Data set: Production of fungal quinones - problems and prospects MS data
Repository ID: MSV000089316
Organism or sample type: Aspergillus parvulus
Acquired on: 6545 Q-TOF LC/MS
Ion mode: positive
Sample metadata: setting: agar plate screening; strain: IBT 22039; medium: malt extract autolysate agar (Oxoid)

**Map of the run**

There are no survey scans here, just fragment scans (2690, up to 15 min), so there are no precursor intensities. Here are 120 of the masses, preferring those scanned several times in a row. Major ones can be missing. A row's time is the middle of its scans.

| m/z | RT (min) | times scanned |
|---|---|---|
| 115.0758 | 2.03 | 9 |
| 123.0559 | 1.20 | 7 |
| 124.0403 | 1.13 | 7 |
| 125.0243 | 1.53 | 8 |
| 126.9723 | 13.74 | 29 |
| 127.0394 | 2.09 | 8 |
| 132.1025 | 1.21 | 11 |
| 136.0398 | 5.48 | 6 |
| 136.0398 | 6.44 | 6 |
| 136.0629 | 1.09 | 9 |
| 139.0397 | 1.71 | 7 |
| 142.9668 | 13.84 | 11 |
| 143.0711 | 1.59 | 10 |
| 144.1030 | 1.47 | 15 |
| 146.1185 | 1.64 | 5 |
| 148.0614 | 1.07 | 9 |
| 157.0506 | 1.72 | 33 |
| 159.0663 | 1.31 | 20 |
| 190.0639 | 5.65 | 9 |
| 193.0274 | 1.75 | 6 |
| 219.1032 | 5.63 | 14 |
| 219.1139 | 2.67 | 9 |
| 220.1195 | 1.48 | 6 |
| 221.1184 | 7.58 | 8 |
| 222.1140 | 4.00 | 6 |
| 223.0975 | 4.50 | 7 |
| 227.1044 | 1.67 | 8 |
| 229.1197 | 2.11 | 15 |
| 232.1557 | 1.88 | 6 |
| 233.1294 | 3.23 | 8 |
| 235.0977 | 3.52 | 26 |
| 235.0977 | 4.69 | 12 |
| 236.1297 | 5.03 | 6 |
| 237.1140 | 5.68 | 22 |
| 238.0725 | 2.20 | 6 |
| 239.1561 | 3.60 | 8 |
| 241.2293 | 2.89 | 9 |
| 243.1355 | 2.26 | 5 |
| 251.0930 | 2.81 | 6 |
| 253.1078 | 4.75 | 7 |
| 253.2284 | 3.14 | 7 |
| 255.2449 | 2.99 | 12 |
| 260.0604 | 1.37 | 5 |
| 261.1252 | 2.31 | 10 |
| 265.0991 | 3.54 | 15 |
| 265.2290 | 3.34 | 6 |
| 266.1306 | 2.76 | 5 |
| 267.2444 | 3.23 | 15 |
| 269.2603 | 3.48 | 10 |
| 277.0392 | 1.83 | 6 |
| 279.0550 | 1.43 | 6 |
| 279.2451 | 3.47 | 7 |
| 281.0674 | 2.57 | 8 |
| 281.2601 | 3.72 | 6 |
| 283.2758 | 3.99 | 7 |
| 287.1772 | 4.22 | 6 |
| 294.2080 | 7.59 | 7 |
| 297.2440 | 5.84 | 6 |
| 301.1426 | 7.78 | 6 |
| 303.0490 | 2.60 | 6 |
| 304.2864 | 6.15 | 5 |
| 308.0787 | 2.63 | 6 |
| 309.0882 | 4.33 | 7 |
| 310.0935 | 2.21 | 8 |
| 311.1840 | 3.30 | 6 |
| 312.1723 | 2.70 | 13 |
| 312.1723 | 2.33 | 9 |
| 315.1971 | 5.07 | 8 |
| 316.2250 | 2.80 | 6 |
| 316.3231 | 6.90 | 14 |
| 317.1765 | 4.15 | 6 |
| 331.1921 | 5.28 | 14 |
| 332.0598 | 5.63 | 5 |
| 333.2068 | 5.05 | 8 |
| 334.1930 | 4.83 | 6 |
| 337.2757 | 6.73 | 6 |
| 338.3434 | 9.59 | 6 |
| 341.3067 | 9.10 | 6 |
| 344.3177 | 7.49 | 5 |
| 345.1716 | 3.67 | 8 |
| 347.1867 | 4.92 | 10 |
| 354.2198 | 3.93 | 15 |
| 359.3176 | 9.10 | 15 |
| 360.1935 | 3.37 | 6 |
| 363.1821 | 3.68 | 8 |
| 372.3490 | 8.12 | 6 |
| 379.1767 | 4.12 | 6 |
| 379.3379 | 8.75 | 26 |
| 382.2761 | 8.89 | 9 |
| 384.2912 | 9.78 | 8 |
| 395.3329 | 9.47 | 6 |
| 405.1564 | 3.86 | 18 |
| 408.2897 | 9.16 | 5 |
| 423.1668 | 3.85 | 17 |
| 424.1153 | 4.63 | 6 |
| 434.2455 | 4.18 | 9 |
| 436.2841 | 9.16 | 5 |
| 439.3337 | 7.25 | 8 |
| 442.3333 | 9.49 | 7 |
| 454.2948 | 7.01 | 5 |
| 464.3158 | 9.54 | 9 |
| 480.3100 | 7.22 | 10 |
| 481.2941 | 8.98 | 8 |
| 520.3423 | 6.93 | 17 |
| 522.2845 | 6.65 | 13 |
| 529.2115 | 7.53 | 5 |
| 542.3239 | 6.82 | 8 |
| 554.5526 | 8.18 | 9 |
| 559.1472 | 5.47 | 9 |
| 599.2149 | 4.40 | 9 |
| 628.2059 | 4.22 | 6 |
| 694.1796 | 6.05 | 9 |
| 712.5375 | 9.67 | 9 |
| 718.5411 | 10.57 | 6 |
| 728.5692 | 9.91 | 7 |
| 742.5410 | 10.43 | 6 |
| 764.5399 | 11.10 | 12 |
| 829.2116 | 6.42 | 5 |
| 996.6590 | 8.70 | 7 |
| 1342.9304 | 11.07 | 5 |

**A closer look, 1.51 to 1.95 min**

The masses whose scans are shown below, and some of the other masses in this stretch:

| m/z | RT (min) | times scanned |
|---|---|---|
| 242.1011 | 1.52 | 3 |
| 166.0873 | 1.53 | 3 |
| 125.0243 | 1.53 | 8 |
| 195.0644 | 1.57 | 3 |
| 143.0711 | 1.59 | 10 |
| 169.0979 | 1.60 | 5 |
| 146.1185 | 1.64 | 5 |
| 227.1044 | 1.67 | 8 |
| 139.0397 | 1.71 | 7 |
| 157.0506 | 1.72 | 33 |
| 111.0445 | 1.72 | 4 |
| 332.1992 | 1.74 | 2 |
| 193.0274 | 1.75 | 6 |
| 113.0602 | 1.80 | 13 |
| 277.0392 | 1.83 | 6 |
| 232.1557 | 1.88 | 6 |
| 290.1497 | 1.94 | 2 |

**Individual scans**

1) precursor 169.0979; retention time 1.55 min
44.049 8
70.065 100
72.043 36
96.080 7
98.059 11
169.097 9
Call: [M+H]+ of C8H12N2O2; best candidate, uncertain: Cyclo(-Ala-Pro), CC1N=C(O)C2CCCN2C1=O. Class: Carboxylic acids and derivatives.
Assigned peaks: 44.049: C2H6N+ (C6H7NO2 lost); 70.065: C4H8N+ (C4H5NO2 lost); 72.043: C3H6NO+ (C5H7NO lost); 96.080: C6H10N+ (C2H3NO2 lost); 98.059: C5H8NO+ (C3H5NO lost); 169.097: precursor
Ranked candidates for C8H12N2O2 [M+H]+: Cyclo(-Ala-Pro), CC1N=C(O)C2CCCN2C1=O: 67%; not listed: 33%

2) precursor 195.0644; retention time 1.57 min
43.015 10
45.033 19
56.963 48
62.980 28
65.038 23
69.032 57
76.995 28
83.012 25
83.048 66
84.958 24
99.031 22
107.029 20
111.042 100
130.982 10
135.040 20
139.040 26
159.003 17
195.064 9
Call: Best ion formula, uncertain: C8H12NaO4+. This scan alone may not settle the call.
Assigned peaks: 45.033: C2H5O+ (C6H7NaO3 lost); 65.038: C5H5+ (C3H7NaO4 lost); 69.032: C4H5O+ (C4H7NaO3 lost); 83.012: C4H3O2+ (C4H9NaO2 lost); 83.048: C5H7O+ (C3H5NaO3 lost); 111.042: C6H7O2+ (C2H5NaO2 lost); 135.040: C6H8NaO2+ (C2H4O2 lost); 195.064: precursor
Ranked candidates for C8H12O4 [M+Na]+: Ethyl 2,4-dioxohexanoate, CCOC(=O)C(=O)CC(=O)CC: 22%; not listed: 78%

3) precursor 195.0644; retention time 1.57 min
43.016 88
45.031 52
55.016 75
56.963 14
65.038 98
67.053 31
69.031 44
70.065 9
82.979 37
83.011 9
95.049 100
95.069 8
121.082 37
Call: Best ion formula, uncertain: C8H12NaO4+. This ion alone may not settle the call.
Assigned peaks: 55.016: C3H3O+ (C5H9NaO3 lost); 65.038: C5H5+ (C3H7NaO4 lost); 67.053: C5H7+ (C3H5NaO4 lost); 69.031: C2H6NaO+ (C6H6O3 lost); 95.049: C6H7O+ (C2H5NaO3 lost)

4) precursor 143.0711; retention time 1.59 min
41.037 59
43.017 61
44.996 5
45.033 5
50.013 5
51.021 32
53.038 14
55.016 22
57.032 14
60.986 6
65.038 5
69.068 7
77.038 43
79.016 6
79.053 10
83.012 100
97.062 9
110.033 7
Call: Likely formula C7H10O3 ([M+H]+, ion C7H11O3+).
Assigned peaks: 43.017: C2H3O+ (C5H8O2 lost); 44.996: CHO2+ (C6H10O lost); 45.033: C2H5O+ (C5H6O2 lost); 53.038: C4H5+ (C3H6O3 lost); 55.016: C3H3O+ (C4H8O2 lost); 65.038: C5H5+ (C2H6O3 lost); 77.038: C6H5+; 79.016: C5H3O+; 79.053: C6H7+ (CH2O2 + H2O lost); 83.012: C4H3O2+ (C3H8O lost)

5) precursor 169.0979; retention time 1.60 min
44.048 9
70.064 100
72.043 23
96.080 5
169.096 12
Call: [M+H]+ of C8H12N2O2; best candidate, uncertain: Cyclo(-Ala-Pro), CC1N=C(O)C2CCCN2C1=O. Class: Carboxylic acids and derivatives.
Assigned peaks: 44.048: C2H6N+ (C6H7NO2 lost); 70.064: C4H8N+ (C4H5NO2 lost); 72.043: C3H6NO+ (C5H7NO lost); 96.080: C6H10N+ (C2H3NO2 lost); 169.096: precursor
Ranked candidates for C8H12N2O2 [M+H]+: Cyclo(-Ala-Pro), CC1N=C(O)C2CCCN2C1=O: 67%; not listed: 33%

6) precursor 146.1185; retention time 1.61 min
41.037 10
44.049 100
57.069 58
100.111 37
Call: Composition C7H16NO2+; not identified further. Class: Carboxylic acids and derivatives.
Assigned peaks: 41.037: C3H5+ (C4H11NO2 lost); 44.049: C2H6N+ (C5H10O2 lost); 57.069: C4H9+ (C3H7NO2 lost); 100.111: C6H14N+ (CH2O2 lost)

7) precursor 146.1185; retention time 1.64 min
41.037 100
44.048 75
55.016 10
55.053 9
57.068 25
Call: Composition C7H16NO2+; not identified further. This scan alone may not settle the call.

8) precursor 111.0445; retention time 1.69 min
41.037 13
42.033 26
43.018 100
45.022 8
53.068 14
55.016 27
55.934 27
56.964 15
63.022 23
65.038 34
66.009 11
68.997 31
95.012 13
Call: Likely formula C6H6O2 ([M+H]+, ion C6H7O2+).
Assigned peaks: 43.018: C2H3O+ (C4H4O lost); 63.022: C5H3+ (CH4O2 lost); 65.038: C5H5+ (CH2O2 lost); 66.009: C4H2O+•; 68.997: C3HO2+ (C3H6 lost); 95.012: C5H3O2+ (CH4 lost)
Ranked candidates for C6H6O2 [M+H]+: 2-Acetylfuran, CC(=O)c1ccco1: 7%; Hydroquinone, Oc1ccc(O)cc1: 5%; not listed: 88%

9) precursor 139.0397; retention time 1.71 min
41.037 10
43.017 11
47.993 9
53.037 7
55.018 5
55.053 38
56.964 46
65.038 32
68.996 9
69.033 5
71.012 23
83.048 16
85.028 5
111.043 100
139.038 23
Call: Likely formula C7H6O3 ([M+H]+, ion C7H7O3+).
Assigned peaks: 41.037: C3H5+ (C4H2O3 lost); 43.017: C2H3O+ (C5H4O2 lost); 53.037: C4H5+ (C3H2O3 lost); 55.018: C3H3O+ (C4H4O2 lost); 55.053: C4H7+ (C3O3 lost); 65.038: C5H5+ (C2H2O3 lost); 68.996: C3HO2+ (C4H6O lost); 69.033: C4H5O+ (C3H2O2 lost); 71.012: C3H3O2+ (C4H4O lost); 83.048: C5H7O+ (C2O2 lost); 85.028: C4H5O2+ (C3H2O lost); 111.043: C6H7O2+ (CO lost); 139.038: precursor
Ranked candidates for C7H6O3 [M+H]+: 6-methyl-4-oxopyran-2-carbaldehyde, Cc1cc(=O)cc(C=O)o1: 15%; 3-methyl-4-oxopyran-2-carbaldehyde, Cc1c(C=O)occc1=O: 11%; 5-methyl-4-oxopyran-2-carbaldehyde, Cc1coc(C=O)cc1=O: 8%; not listed: 66%

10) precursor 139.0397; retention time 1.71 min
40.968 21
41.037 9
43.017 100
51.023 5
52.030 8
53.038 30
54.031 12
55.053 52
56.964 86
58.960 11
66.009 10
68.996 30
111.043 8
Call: Composition C7H7O3+; not identified further.

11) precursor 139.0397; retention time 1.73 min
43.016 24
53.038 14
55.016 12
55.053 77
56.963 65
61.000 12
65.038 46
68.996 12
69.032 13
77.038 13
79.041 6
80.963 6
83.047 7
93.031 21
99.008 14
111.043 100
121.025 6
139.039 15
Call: Likely formula C7H6O3 ([M+H]+, ion C7H7O3+).
Assigned peaks: 53.038: C4H5+ (C3H2O3 lost); 55.053: C4H7+ (C3O3 lost); 65.038: C5H5+ (C2H2O3 lost); 68.996: C3HO2+ (C4H6O lost); 69.032: C4H5O+ (C3H2O2 lost); 77.038: C6H5+ (CH2O3 lost); 111.043: C6H7O2+ (CO lost); 139.039: precursor
Ranked candidates for C7H6O3 [M+H]+: 6-methyl-4-oxopyran-2-carbaldehyde, Cc1cc(=O)cc(C=O)o1: 15%; 3-methyl-4-oxopyran-2-carbaldehyde, Cc1c(C=O)occc1=O: 11%; 5-methyl-4-oxopyran-2-carbaldehyde, Cc1coc(C=O)cc1=O: 8%; not listed: 66%

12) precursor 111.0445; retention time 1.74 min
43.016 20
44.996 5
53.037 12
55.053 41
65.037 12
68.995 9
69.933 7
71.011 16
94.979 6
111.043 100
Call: Likely formula C6H6O2 ([M+H]+, ion C6H7O2+). This scan alone may not settle the call.
Assigned peaks: 44.996: CHO2+ (C5H6 lost); 53.037: C4H5+ (C2H2O2 lost); 55.053: C4H7+ (C2O2 lost); 71.011: C3H3O2+ (C3H4 lost); 111.043: precursor
Ranked candidates for C6H6O2 [M+H]+: 5-Methylfurfural, Cc1ccc(C=O)o1: 47%; 5-methylpyran-2-one, Cc1ccc(=O)oc1: 8%; not listed: 45%

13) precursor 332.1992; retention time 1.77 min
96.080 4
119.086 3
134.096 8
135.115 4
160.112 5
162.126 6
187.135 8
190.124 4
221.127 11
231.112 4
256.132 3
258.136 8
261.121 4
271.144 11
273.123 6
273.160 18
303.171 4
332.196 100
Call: Best ion formula, uncertain: C18H26N3O3+.
Assigned peaks: 96.080: C6H10N+; 119.086: C9H11+; 134.096: C9H12N+ (C9H14N2O3 lost); 135.115: C10H15+ (C8H11N3O3 lost); 162.126: C11H16N+ (C7H10N2O3 lost); 187.135: C13H17N+•; 221.127: C12H17N2O2+ (C6H9NO lost); 231.112: C13H15N2O2+ (C5H11NO lost); 256.132: C16H18NO2+ (C2H8N2O lost); 258.136: C15H18N2O2+•; 261.121: C14H17N2O3+ (C4H9N lost); 271.144: C16H19N2O2+ (C2H7NO lost); 273.123: C15H17N2O3+ (C3H9N lost); 273.160: C16H21N2O2+ (C2H5NO lost); 332.196: precursor

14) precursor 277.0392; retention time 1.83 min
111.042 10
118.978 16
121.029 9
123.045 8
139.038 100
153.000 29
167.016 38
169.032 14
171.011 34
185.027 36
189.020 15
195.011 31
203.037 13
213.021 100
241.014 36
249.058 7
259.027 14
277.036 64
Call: Best ion formula, uncertain: C10H13O7S+.
Assigned peaks: 139.038: C7H7O3+ (C3H6O4S lost); 153.000: C7H5O2S+ (C3H8O5 lost); 167.016: C8H7O2S+ (C2H6O5 lost); 169.032: C4H9O7+ (C6H4S lost); 171.011: C7H7O3S+ (C3H6O4 lost); 185.027: C8H9O3S+ (C2H4O4 lost); 189.020: C7H9O4S+ (C3H4O3 lost); 203.037: C8H11O4S+ (C2H2O3 lost); 213.021: C9H9O4S+ (CH2O2 + H2O lost); 241.014: C10H9O5S+ (2 H2O lost); 277.036: precursor

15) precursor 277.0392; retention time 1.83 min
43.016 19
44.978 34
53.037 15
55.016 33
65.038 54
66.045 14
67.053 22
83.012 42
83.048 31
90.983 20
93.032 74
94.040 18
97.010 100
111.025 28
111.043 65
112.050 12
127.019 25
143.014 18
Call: Likely formula C10H12O7S ([M+H]+, ion C10H13O7S+). This scan alone may not settle the call.
Assigned peaks: 53.037: C4H5+; 55.016: C3H3O+; 65.038: C5H5+; 67.053: C5H7+; 83.012: C4H3O2+ (C6H10O5S lost); 83.048: C5H7O+ (C5H6O6S lost); 93.032: C6H5O+ (C4H8O6S lost); 94.040: C6H6O+•; 97.010: C5H5S+ (C5H8O7 lost); 111.025: C6H7S+ (C4H6O7 lost); 111.043: C6H7O2+ (C4H6O5S lost); 143.014: C6H7O2S+ (C4H6O5 lost)

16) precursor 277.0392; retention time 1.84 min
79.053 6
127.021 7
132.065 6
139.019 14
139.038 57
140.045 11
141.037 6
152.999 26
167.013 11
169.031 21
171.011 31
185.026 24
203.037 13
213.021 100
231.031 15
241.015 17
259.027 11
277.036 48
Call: Best ion formula, uncertain: C10H13O7S+.
Assigned peaks: 79.053: C6H7+ (C4H6O7S lost); 127.021: C6H7OS+ (C4H6O6 lost); 139.038: C7H7O3+ (C3H6O4S lost); 140.045: C7H8O3+•; 141.037: C7H9OS+ (C3H4O6 lost); 152.999: C7H5O2S+ (C3H8O5 lost); 169.031: C8H9O2S+ (C2H4O5 lost); 171.011: C7H7O3S+ (C3H6O4 lost); 185.026: C8H9O3S+ (C2H4O4 lost); 203.037: C8H11O4S+ (C2H2O3 lost); 213.021: C9H9O4S+ (CH2O2 + H2O lost); 231.031: C9H11O5S+ (CH2O2 lost); 241.015: C10H9O5S+ (2 H2O lost); 259.027: C10H11O6S+ (H2O lost); 277.036: precursor

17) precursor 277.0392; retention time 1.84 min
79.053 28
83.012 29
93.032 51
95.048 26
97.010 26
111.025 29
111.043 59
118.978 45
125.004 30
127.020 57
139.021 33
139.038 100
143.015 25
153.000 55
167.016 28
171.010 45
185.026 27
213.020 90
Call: Likely formula C10H12O7S ([M+H]+, ion C10H13O7S+).
Assigned peaks: 79.053: C6H7+ (C4H6O7S lost); 83.012: C4H3O2+ (C6H10O5S lost); 93.032: C6H5O+ (C4H8O6S lost); 95.048: C6H7O+ (C4H6O6S lost); 97.010: C5H5S+ (C5H8O7 lost); 111.025: C6H7S+ (C4H6O7 lost); 111.043: C6H7O2+ (C4H6O5S lost); 118.978: C3H3O3S+ (C7H10O4 lost); 125.004: C6H5OS+ (C4H8O6 lost); 127.020: C6H7OS+ (C4H6O6 lost); 139.021: C7H7OS+ (C3H6O6 lost); 139.038: C7H7O3+ (C3H6O4S lost); 143.015: C6H7O2S+ (C4H6O5 lost); 153.000: C7H5O2S+ (C3H8O5 lost); 167.016: C8H7O2S+ (C2H6O5 lost); 171.010: C7H7O3S+ (C3H6O4 lost); 185.026: C8H9O3S+ (C2H4O4 lost); 213.020: C9H9O4S+ (CH2O2 + H2O lost)

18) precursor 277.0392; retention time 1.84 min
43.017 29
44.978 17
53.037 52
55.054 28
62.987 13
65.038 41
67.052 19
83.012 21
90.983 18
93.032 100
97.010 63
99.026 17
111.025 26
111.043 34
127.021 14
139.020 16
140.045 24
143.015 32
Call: Likely formula C10H12O7S ([M+H]+, ion C10H13O7S+). This scan alone may not settle the call.
Assigned peaks: 43.017: C2H3O+; 44.978: CHS+; 53.037: C4H5+; 55.054: C4H7+; 65.038: C5H5+; 83.012: C4H3O2+ (C6H10O5S lost); 90.983: C2H3O2S+ (C8H10O5 lost); 93.032: C6H5O+ (C4H8O6S lost); 97.010: C5H5S+ (C5H8O7 lost); 99.026: C5H7S+ (C5H6O7 lost); 111.025: C6H7S+ (C4H6O7 lost); 111.043: C6H7O2+ (C4H6O5S lost); 127.021: C6H7OS+ (C4H6O6 lost); 139.020: C7H7OS+ (C3H6O6 lost); 140.045: C7H8O3+•; 143.015: C6H7O2S+ (C4H6O5 lost)

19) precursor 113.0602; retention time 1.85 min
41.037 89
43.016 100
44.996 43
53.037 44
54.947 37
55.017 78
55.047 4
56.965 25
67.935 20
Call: [M+H]+ of C6H8O2, probably 1,3-Cyclohexanedione, O=C1CCCC(=O)C1.
Assigned peaks: 43.016: C2H3O+ (C4H6O lost); 44.996: CHO2+ (C5H8 lost); 53.037: C4H5+ (C2H4O2 lost); 55.017: C3H3O+ (C3H6O lost)
Ranked candidates for C6H8O2 [M+H]+: 1,3-Cyclohexanedione, O=C1CCCC(=O)C1: 79%; not listed: 21%

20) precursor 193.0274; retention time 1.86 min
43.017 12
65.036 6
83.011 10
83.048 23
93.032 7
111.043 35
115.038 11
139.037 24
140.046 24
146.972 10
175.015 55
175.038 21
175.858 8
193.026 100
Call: Best ion formula, uncertain: C7H10ClO4+.
Assigned peaks: 43.017: C2H3O+ (C5H7ClO3 lost); 83.048: C5H7O+ (C2H3ClO3 lost); 111.043: C6H7O2+ (CH3ClO2 lost); 115.038: C5H7O3+ (C2H3ClO lost); 139.037: C7H7O3+; 140.046: C7H8O3+•; 175.015: C7H8ClO3+ (H2O lost); 193.026: precursor
Ranked candidates for C7H9ClO4 [M+H]+: 6-chloro-4,5-dihydroxy-3-methoxycyclohex-2-en-1-one, COC1=CC(=O)C(Cl)C(O)C1O: 16%; 6-chloro-4,5-dihydroxy-2-(hydroxymethyl)cyclohex-2-en-1-one, O=C1C(CO)=CC(O)C(O)C1Cl: 10%; not listed: 74%

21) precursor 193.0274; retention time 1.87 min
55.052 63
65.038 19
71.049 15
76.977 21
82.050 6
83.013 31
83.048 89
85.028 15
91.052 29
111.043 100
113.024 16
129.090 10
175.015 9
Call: Best ion formula, uncertain: C7H10ClO4+. This scan alone may not settle the call.
Assigned peaks: 65.038: C5H5+ (C2H5ClO4 lost); 71.049: C4H7O+ (C3H3ClO3 lost); 76.977: C2H2ClO+ (C5H8O3 lost); 83.013: C4H3O2+ (C3H7ClO2 lost); 83.048: C5H7O+ (C2H3ClO3 lost); 85.028: C4H5O2+ (C3H5ClO2 lost); 111.043: C6H7O2+ (CH3ClO2 lost); 113.024: C5H5O3+ (C2H5ClO lost); 175.015: C7H8ClO3+ (H2O lost)
Ranked candidates for C7H9ClO4 [M+H]+: 6-chloro-4,5-dihydroxy-3-methoxycyclohex-2-en-1-one, COC1=CC(=O)C(Cl)C(O)C1O: 12%; 6-chloro-4,5-dihydroxy-2-(hydroxymethyl)cyclohex-2-en-1-one, O=C1C(CO)=CC(O)C(O)C1Cl: 7%; not listed: 81%

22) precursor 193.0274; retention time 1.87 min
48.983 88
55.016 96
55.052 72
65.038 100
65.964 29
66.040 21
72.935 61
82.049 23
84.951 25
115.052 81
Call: Best ion formula, uncertain: C7H10ClO4+. This scan alone may not settle the call. Some main peaks are unassigned, so the spectrum may be mixed.

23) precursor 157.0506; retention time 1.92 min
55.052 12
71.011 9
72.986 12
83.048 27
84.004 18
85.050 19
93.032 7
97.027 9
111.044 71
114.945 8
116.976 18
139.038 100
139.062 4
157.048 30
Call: Likely formula C7H8O4 ([M+H]+, ion C7H9O4+). This scan alone may not settle the call.
Assigned peaks: 83.048: C5H7O+ (C2H2O3 lost); 93.032: C6H5O+ (CH2O2 + H2O lost); 97.027: C5H5O2+ (C2H4O2 lost); 111.044: C6H7O2+ (CH2O2 lost); 139.038: C7H7O3+ (H2O lost); 157.048: precursor
Ranked candidates for C7H8O4 [M+H]+: 2,5-bis(hydroxymethyl)pyran-4-one, O=c1cc(CO)occ1CO: 7%; 3-hydroxy-2-(hydroxymethyl)-6-methylpyran-4-one, Cc1cc(=O)c(O)c(CO)o1: 4%; 3-hydroxy-6-(hydroxymethyl)-2-methylpyran-4-one, Cc1oc(CO)cc(=O)c1O: 3%; not listed: 86%

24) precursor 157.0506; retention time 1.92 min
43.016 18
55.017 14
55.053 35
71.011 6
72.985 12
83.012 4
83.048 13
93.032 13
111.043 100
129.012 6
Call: Likely formula C7H8O4 ([M+H]+, ion C7H9O4+).
Assigned peaks: 55.017: C3H3O+ (C4H6O3 lost); 55.053: C4H7+ (C3H2O4 lost); 71.011: C3H3O2+ (C4H6O2 lost); 83.012: C4H3O2+ (C3H6O2 lost); 93.032: C6H5O+ (CH2O2 + H2O lost); 111.043: C6H7O2+ (CH2O2 lost)
Ranked candidates for C7H8O4 [M+H]+: 2,5-bis(hydroxymethyl)pyran-4-one, O=c1cc(CO)occ1CO: 8%; 3-hydroxy-2-(hydroxymethyl)-6-methylpyran-4-one, Cc1cc(=O)c(O)c(CO)o1: 4%; 3-hydroxy-6-(hydroxymethyl)-2-methylpyran-4-one, Cc1oc(CO)cc(=O)c1O: 4%; not listed: 84%

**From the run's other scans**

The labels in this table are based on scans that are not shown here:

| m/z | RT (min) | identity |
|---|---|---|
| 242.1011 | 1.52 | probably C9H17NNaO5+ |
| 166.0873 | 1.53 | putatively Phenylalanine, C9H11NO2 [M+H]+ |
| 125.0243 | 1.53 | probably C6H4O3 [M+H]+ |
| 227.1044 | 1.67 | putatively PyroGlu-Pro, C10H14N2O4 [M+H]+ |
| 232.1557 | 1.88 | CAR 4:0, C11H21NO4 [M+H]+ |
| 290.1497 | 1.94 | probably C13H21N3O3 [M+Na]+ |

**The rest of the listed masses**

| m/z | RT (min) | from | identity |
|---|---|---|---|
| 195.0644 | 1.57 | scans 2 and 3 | tentatively C8H12NaO4+ |
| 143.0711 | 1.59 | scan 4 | probably C7H10O3 [M+H]+ |
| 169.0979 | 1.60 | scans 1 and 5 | tentatively Cyclo(-Ala-Pro), C8H12N2O2 [M+H]+ |
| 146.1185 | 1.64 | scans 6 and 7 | C7H16NO2+ |
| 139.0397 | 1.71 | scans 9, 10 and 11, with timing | probably [M+H-H2O]+ of the molecule that gives 157.0506 (C7H8O4) |
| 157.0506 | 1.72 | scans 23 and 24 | probably C7H8O4 [M+H]+ |
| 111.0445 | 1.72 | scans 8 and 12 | probably C6H6O2 [M+H]+ |
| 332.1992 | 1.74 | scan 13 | tentatively C18H26N3O3+ |
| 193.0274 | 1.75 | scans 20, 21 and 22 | tentatively C7H10ClO4+ |
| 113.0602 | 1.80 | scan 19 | likely 1,3-Cyclohexanedione, C6H8O2 [M+H]+ |
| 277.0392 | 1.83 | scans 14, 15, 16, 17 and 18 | probably C10H12O7S [M+H]+ |

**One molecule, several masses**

- At 1.72 min, 2 masses probably come from one molecule, C7H8O4: 157.0506 [M+H]+ and 139.0397 [M+H-H2O]+.